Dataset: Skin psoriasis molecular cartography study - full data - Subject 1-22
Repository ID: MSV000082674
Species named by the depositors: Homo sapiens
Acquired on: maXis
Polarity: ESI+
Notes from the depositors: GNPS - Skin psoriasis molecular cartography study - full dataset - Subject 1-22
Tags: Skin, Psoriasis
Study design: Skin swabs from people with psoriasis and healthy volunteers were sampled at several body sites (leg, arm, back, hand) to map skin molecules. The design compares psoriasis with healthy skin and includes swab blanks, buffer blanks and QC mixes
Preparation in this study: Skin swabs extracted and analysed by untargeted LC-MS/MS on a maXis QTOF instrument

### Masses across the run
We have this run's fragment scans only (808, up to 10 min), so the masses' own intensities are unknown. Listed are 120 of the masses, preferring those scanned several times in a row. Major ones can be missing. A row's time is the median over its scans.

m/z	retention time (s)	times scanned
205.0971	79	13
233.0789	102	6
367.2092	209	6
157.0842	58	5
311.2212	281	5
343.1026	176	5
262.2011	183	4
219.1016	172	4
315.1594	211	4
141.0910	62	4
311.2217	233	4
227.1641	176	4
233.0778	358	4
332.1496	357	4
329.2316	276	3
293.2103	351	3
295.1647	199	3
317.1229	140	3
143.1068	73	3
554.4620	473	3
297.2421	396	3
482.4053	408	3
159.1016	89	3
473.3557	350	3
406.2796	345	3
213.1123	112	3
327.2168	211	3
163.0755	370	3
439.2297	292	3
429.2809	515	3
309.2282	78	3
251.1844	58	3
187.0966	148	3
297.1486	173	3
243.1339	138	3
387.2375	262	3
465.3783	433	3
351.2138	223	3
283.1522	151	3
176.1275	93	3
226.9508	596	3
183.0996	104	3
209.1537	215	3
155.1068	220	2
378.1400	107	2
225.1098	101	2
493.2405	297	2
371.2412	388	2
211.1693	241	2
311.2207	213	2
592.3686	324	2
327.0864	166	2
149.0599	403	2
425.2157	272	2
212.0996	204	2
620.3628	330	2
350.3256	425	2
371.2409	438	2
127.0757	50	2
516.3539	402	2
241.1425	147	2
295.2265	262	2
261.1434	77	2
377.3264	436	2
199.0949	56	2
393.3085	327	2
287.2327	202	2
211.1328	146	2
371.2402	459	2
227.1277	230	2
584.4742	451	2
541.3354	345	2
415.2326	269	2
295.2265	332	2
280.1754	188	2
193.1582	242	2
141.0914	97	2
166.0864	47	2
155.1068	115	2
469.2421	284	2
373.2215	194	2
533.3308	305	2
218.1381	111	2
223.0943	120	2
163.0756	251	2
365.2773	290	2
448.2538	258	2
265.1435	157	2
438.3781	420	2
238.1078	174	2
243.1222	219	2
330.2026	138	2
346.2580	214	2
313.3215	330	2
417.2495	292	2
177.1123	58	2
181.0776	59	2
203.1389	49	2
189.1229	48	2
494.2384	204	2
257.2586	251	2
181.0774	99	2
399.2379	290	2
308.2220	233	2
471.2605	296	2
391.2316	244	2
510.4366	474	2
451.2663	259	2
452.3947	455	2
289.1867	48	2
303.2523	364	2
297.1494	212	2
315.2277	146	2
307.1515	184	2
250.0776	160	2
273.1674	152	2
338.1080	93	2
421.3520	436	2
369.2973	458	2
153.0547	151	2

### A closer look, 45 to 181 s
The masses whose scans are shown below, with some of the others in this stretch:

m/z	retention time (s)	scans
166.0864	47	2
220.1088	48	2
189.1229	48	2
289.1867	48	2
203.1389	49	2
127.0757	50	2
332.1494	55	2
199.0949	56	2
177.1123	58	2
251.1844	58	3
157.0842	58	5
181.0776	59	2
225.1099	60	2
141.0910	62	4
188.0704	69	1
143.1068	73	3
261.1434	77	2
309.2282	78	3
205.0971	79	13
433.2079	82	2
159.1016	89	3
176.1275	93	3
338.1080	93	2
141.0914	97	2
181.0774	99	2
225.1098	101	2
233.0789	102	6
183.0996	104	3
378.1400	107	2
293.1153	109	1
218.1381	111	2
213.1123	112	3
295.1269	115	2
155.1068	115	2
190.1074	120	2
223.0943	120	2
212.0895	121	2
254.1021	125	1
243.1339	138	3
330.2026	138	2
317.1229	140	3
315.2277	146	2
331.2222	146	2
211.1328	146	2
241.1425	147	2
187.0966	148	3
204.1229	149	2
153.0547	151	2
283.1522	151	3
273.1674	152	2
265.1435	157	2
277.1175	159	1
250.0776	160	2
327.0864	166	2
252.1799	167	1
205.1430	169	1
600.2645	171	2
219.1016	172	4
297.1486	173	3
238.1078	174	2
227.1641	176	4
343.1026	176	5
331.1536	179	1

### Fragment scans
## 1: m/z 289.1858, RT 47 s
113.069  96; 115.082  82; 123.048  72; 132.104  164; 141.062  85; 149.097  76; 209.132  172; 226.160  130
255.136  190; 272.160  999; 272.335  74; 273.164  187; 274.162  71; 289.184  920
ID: Formula candidates: C12H25N4O4+ 0.39. Neutral losses: NH3 to 272.160.

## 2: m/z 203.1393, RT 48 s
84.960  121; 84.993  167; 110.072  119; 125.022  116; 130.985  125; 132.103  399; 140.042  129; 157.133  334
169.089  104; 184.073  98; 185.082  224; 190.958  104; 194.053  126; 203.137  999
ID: Neutral losses: CH2O2 to 157.133. Low-mass fragments fit 132.103 C6H14NO2+.

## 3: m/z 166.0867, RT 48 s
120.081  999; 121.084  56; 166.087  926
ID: Phenylalanine, NC(Cc1ccccc1)C(=O)O; C9H11NO2, [M+H]+. No standard was run. Estimated probability 0.91.
Assigned peaks: 120.081 = C8H10N+ phenylalanine immonium | 166.087 = C9H12NO2+ (precursor)
Structure candidates for C9H11NO2 [M+H]+, most likely first: Phenylalanine, NC(Cc1ccccc1)C(=O)O: 91% | other: 9%

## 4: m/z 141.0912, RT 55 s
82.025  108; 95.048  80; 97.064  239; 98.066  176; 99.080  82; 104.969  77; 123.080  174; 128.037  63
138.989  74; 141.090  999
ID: Ion formula C8H13O2+; adduct and structure open. Estimated probability 0.94.
Assigned peaks: 95.048 = C6H7O+ | 97.064 = C6H9O+ | 99.080 = C6H11O+ | 123.080 = C8H11O+ | 141.090 = C8H13O2+ (precursor)
Structure candidates for C8H12O2 [M+H]+, most likely first: 7a-methyl-2,3,3a,4-tetrahydrofuro[2,3-b]pyran, CC12OC=CCC1CCO2: 7% | 9-methyl-1,4-dioxaspiro[4.4]non-8-ene, CC1=CCCC12OCCO2: 7% | 1-methyl-8-oxabicyclo[3.2.1]oct-6-en-3-ol, CC12C=CC(CC(O)C1)O2: 6% | other: 80%

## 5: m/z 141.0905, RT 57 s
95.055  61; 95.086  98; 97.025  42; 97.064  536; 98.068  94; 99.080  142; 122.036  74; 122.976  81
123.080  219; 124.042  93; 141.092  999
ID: Ion formula C8H13O2+; adduct and structure open. Estimated probability 0.97.
Assigned peaks: 95.086 = C7H11+ | 97.064 = C6H9O+ | 99.080 = C6H11O+ | 123.080 = C8H11O+ | 141.092 = C8H13O2+ (precursor)

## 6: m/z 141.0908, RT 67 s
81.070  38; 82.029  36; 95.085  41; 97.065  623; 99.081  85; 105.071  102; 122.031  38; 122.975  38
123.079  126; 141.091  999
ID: Ion formula C8H13O2+; adduct and structure open. Estimated probability 1.00.
Assigned peaks: 81.070 = C6H9+ | 95.085 = C7H11+ | 97.065 = C6H9O+ | 99.081 = C6H11O+ | 105.071 = C8H9+ | 123.079 = C8H11O+ | 141.091 = C8H13O2+ (precursor)

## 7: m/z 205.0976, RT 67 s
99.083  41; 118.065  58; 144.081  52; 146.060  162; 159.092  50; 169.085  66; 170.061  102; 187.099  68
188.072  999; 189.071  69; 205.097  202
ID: Tentative: Tryptophan (C11H12N2O2, [M+H]+), NC(Cc1c[nH]c2ccccc12)C(=O)O, or a close isomer. Could also be O=C(O)CNCc1c[nH]c2ccccc12.
Assigned peaks: 118.065 = C8H8N+ | 144.081 = C10H10N+ | 146.060 = C9H8NO+ | 159.092 = C10H11N2+ | 170.061 = C11H8NO+ | 188.072 = C11H10NO2+ | 205.097 = C11H13N2O2+ (precursor)

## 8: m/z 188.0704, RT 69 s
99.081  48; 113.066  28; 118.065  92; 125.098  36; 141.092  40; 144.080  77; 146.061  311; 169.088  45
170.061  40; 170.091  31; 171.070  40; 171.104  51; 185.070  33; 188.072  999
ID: Ion formula C11H10NO2+; adduct and structure open. Estimated probability 0.99.
Assigned peaks: 118.065 = C8H8N+ | 144.080 = C10H10N+ | 146.061 = C9H8NO+ | 170.061 = C11H8NO+ | 188.072 = C11H10NO2+ (precursor)

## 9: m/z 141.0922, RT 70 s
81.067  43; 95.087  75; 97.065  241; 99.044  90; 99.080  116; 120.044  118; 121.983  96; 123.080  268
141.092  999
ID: Neutral losses: C3H6 to 99.044, CH2O2 to 95.087. Low-mass fragments fit 97.065 C6H9O+, 95.087 C7H11+.

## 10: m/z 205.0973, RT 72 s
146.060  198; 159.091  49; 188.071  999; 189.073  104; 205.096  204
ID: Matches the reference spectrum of Tryptophan. Formula C11H12N2O2, ion [M+H]+, structure NC(Cc1c[nH]c2ccccc12)C(=O)O. The isomer O=C(O)CNCc1c[nH]c2ccccc12 fits about as well.
Assigned peaks: 146.060 = C9H8NO+ | 159.091 = C10H11N2+ | 188.071 = C11H10NO2+ | 205.096 = C11H13N2O2+ (precursor)

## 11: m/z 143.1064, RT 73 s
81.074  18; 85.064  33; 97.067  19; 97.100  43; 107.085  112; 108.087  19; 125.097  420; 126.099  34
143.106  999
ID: Likely formula C8H14O2 ([M+H]+, ion C8H15O2+). Estimated probability 0.94. Class: Lactones.
Assigned peaks: 85.064 = C5H9O+ | 97.100 = C7H13+ | 107.085 = C8H11+ | 125.097 = C8H13O+ | 143.106 = C8H15O2+ (precursor)
Structure candidates for C8H14O2 [M+H]+, most likely first: CCCC1CCCC(=O)O1: 23% | gamma-Octanolactone, CCCCC1CCC(=O)O1: 12% | other: 65%

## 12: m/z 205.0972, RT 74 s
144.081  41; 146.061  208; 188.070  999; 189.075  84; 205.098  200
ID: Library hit: Tryptophan; C11H12N2O2; [M+H]+; NC(Cc1c[nH]c2ccccc12)C(=O)O. The isomer O=C(O)CNCc1c[nH]c2ccccc12 fits about as well.
Assigned peaks: 144.081 = C10H10N+ | 146.061 = C9H8NO+ | 188.070 = C11H10NO2+ | 205.098 = C11H13N2O2+ (precursor)

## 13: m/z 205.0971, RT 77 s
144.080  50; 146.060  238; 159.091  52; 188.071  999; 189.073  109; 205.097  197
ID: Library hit: Tryptophan; C11H12N2O2; [M+H]+; NC(Cc1c[nH]c2ccccc12)C(=O)O. Alternative with the same formula: O=C(O)CNCc1c[nH]c2ccccc12.
Assigned peaks: 144.080 = C10H10N+ | 146.060 = C9H8NO+ | 159.091 = C10H11N2+ | 188.071 = C11H10NO2+ | 205.097 = C11H13N2O2+ (precursor)

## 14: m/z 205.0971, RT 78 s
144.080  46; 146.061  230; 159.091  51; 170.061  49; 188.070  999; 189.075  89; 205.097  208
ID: C11H12N2O2, seen as [M+H]+. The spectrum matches Tryptophan, NC(Cc1c[nH]c2ccccc12)C(=O)O (MSI level 2). The spectrum does not separate it from O=C(O)CNCc1c[nH]c2ccccc12.
Assigned peaks: 144.080 = C10H10N+ | 146.061 = C9H8NO+ | 159.091 = C10H11N2+ | 170.061 = C11H8NO+ | 188.070 = C11H10NO2+ | 205.097 = C11H13N2O2+ (precursor)

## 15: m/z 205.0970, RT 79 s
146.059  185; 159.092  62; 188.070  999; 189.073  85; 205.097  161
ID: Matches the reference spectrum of Tryptophan. Formula C11H12N2O2, ion [M+H]+, structure c12ccccc1[nH]cc2CC(N)C(=O)O. The isomer O=C(O)CNCc1c[nH]c2ccccc12 fits about as well.
Assigned peaks: 146.059 = C9H8NO+ | 159.092 = C10H11N2+ | 188.070 = C11H10NO2+ | 205.097 = C11H13N2O2+ (precursor)

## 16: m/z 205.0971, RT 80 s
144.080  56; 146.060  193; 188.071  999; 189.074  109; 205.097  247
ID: Ion formula C11H13N2O2+; adduct and structure open. Estimated probability 1.00.
Assigned peaks: 144.080 = C10H10N+ | 146.060 = C9H8NO+ | 188.071 = C11H10NO2+ | 205.097 = C11H13N2O2+ (precursor)

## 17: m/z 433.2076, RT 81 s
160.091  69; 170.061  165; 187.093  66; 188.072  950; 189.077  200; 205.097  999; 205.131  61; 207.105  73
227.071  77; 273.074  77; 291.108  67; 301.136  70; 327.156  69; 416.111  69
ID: Ion formula probably C21H29N4O6+. Estimated probability 0.58.
Assigned peaks: 188.072 = C11H10NO2+ | 205.097 = C11H13N2O2+ | 227.071 = C14H11O3+ | 291.108 = C13H15N4O4+ | 301.136 = C20H17N2O+ | 327.156 = C15H23N2O6+
Structure candidates for C21H28N4O6 [M+H]+, most likely first: CC(C)C(N)C(=O)NC(CCC(=O)O)C(=O)NC(Cc1c[nH]c2ccccc12)C(=O)O: 5% | CC(C)(C)OC(=O)NC(CCC(=O)NC(Cc1c[nH]c2ccccc12)C(=O)O)C(N)=O: 3% | CC(C)C(NC(=O)C(N)CCC(=O)O)C(=O)NC(Cc1c[nH]c2ccccc12)C(=O)O: 3% | other: 89%

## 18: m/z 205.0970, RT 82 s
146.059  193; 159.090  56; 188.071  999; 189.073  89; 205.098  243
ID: Neutral formula C11H12N2O2 ([M+H]+); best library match Tryptophan, SMILES NC(Cc1c[nH]c2ccccc12)C(=O)O. The isomer O=C(O)CNCc1c[nH]c2ccccc12 fits about as well.
Assigned peaks: 146.059 = C9H8NO+ | 188.071 = C11H10NO2+ | 205.098 = C11H13N2O2+ (precursor)

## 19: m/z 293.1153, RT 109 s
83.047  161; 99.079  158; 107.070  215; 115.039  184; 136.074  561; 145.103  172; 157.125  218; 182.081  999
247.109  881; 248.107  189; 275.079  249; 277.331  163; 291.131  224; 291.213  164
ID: Neutral losses: CH2O2 to 247.109. Low-mass fragments fit 115.039 C5H7O3+, 107.070 C4H11O3+.

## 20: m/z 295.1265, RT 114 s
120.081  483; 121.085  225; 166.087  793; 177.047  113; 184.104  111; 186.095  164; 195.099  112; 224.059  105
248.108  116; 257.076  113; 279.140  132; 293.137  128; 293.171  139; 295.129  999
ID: Tentatively Glutamylphenylalanine, NC(CCC(=O)NC(Cc1ccccc1)C(=O)O)C(=O)O (C14H18N2O5, [M+H]+). Estimated probability 0.57.
Assigned peaks: 120.081 = C8H10N+ | 166.087 = C9H12NO2+ | 195.099 = C6H15N2O5+ | 295.129 = C14H19N2O5+ (precursor)
Structure candidates for C14H18N2O5 [M+H]+, most likely first: Glutamylphenylalanine, NC(CCC(=O)NC(Cc1ccccc1)C(=O)O)C(=O)O: 57% | other: 43%

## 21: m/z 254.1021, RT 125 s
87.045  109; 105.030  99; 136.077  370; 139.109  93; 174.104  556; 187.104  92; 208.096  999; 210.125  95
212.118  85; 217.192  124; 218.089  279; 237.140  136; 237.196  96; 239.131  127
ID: Tentatively N-Lactoyl-tyrosine (N-Lac-Tyr), CC(O)C(=O)NC(Cc1ccc(O)cc1)C(=O)O or a related isomer (C12H15NO5, [M+H]+). Estimated probability 0.58.
Assigned peaks: 87.045 = C4H7O2+ | 136.077 = C8H10NO+ | 208.096 = C11H14NO3+
Structure candidates for C12H15NO5 [M+H]+, most likely first: N-Lactoyl-tyrosine (N-Lac-Tyr), CC(O)C(=O)NC(Cc1ccc(O)cc1)C(=O)O: 14% | other: 86%

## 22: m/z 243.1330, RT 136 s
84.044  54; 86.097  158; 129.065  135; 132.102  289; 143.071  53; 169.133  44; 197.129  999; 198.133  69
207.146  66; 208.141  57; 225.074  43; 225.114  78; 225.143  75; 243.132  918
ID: Likely formula C11H18N2O4 ([M+H]+, ion C11H19N2O4+). Estimated probability 0.98. Class: Carboxylic acids and derivatives.
Assigned peaks: 84.044 = C4H6NO+ | 86.097 = C5H12N+ | 129.065 = C5H9N2O2+ | 132.102 = C6H14NO2+ | 143.071 = C7H11O3+ | 169.133 = C9H17N2O+ | 197.129 = C10H17N2O2+ | 243.132 = C11H19N2O4+ (precursor)
Structure candidates for C11H18N2O4 [M+H]+, most likely first: Pyroglutamylleucine, CC(C)CC(NC(=O)C1CCC(=O)N1)C(=O)O: 38% | PyroglutamylIsoleucine, CCC(C)C(NC(=O)C1CCC(=O)N1)C(=O)O: 10% | other: 52%

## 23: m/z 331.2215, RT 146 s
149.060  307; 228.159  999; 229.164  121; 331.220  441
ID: Formula candidates: C16H31N2O5+ 0.16.

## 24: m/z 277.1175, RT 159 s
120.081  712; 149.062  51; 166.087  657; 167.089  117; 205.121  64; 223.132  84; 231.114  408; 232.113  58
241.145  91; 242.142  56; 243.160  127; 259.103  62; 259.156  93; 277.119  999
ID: Likely formula C14H16N2O4 ([M+H]+, ion C14H17N2O4+). Estimated probability 0.95.
Assigned peaks: 120.081 = C8H10N+ | 166.087 = C9H12NO2+ | 231.114 = C13H15N2O2+ | 277.119 = C14H17N2O4+ (precursor)

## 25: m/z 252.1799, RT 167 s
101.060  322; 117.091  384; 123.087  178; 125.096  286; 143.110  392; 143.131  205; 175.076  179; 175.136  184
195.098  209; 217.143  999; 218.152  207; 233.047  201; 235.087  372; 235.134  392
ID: Ion formula probably C11H26NO5+. This ion alone may not settle the call.

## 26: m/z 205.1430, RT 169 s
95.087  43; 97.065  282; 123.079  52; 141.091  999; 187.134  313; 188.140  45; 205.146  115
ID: Likely formula C10H20O4 ([M+H]+, ion C10H21O4+). Estimated probability 0.93.
Assigned peaks: 95.087 = C7H11+ | 97.065 = C6H9O+ | 141.091 = C8H13O2+ | 187.134 = C10H19O3+

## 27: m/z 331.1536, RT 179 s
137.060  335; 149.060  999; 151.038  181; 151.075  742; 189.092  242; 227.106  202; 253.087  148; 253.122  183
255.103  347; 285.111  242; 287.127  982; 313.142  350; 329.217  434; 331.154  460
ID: Ion formula C19H23O5+; adduct and structure open. Estimated probability 1.00.
Assigned peaks: 137.060 = C8H9O2+ | 149.060 = C9H9O2+ | 151.038 = C8H7O3+ | 151.075 = C9H11O2+ | 189.092 = C12H13O2+ | 227.106 = C15H15O2+ | 253.087 = C16H13O3+ | 253.122 = C17H17O2+ | 255.103 = C16H15O3+ | 285.111 = C17H17O4+ | 287.127 = C17H19O4+ | 313.142 = C19H21O4+ | 331.154 = C19H23O5+ (precursor)

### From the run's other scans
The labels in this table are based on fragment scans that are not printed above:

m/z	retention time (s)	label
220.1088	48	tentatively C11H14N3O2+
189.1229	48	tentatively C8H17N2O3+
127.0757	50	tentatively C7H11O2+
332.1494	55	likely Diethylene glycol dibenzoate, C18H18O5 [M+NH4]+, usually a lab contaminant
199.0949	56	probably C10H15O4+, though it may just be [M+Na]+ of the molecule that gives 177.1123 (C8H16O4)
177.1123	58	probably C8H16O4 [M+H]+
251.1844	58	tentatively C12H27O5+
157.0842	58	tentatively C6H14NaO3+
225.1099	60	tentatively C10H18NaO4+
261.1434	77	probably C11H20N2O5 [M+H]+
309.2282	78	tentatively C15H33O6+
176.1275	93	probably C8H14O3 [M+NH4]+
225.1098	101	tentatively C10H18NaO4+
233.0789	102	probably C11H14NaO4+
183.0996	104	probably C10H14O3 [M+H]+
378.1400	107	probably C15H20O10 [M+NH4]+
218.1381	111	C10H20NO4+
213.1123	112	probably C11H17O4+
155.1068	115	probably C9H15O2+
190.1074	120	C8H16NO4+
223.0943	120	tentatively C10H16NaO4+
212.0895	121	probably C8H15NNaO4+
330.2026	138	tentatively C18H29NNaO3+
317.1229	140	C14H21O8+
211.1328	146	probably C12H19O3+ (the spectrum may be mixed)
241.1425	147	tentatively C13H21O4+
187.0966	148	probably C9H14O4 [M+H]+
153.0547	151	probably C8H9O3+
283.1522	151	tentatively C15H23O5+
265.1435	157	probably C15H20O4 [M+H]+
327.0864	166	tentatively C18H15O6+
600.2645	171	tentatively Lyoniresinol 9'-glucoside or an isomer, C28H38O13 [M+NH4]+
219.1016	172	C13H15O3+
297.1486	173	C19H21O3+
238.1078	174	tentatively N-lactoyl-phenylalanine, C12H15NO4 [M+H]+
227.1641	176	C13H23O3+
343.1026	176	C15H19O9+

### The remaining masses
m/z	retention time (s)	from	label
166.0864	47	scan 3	Phenylalanine, C9H11NO2 [M+H]+
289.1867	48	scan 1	unknown
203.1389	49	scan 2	unknown
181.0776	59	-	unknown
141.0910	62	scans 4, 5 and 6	C8H13O2+
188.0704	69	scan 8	C11H10NO2+
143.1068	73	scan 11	probably C8H14O2 [M+H]+
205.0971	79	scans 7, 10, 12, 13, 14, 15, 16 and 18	putatively Tryptophan or an isomer, C11H12N2O2 [M+H]+
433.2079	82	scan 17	tentatively C21H29N4O6+
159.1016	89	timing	probably [M+H]+ of the molecule that gives 176.1275 (C8H14O3)
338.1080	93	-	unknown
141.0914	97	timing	probably [M+H-H2O]+ of the molecule that gives 176.1275 (C8H14O3)
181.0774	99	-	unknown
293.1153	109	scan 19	unknown
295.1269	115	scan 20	tentatively Glutamylphenylalanine, C14H18N2O5 [M+H]+
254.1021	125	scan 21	tentatively N-Lactoyl-tyrosine (N-Lac-Tyr) or an isomer, C12H15NO5 [M+H]+
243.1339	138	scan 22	probably C11H18N2O4 [M+H]+
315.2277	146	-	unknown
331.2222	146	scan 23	unknown
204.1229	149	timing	probably [M+NH4]+ of the molecule that gives 187.0966 (C9H14O4)
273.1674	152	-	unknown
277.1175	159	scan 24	probably C14H16N2O4 [M+H]+
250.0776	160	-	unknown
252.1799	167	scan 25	tentatively C11H26NO5+
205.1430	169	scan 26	probably C10H20O4 [M+H]+
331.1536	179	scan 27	C19H23O5+

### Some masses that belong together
- At 93 s, 3 masses probably come from one molecule, C8H14O3: 176.1275 [M+NH4]+, 159.1016 [M+H]+ and 141.0914 [M+H-H2O]+.
- At 148 s, 2 masses probably come from one molecule, C9H14O4: 187.0966 [M+H]+ and 204.1229 [M+NH4]+.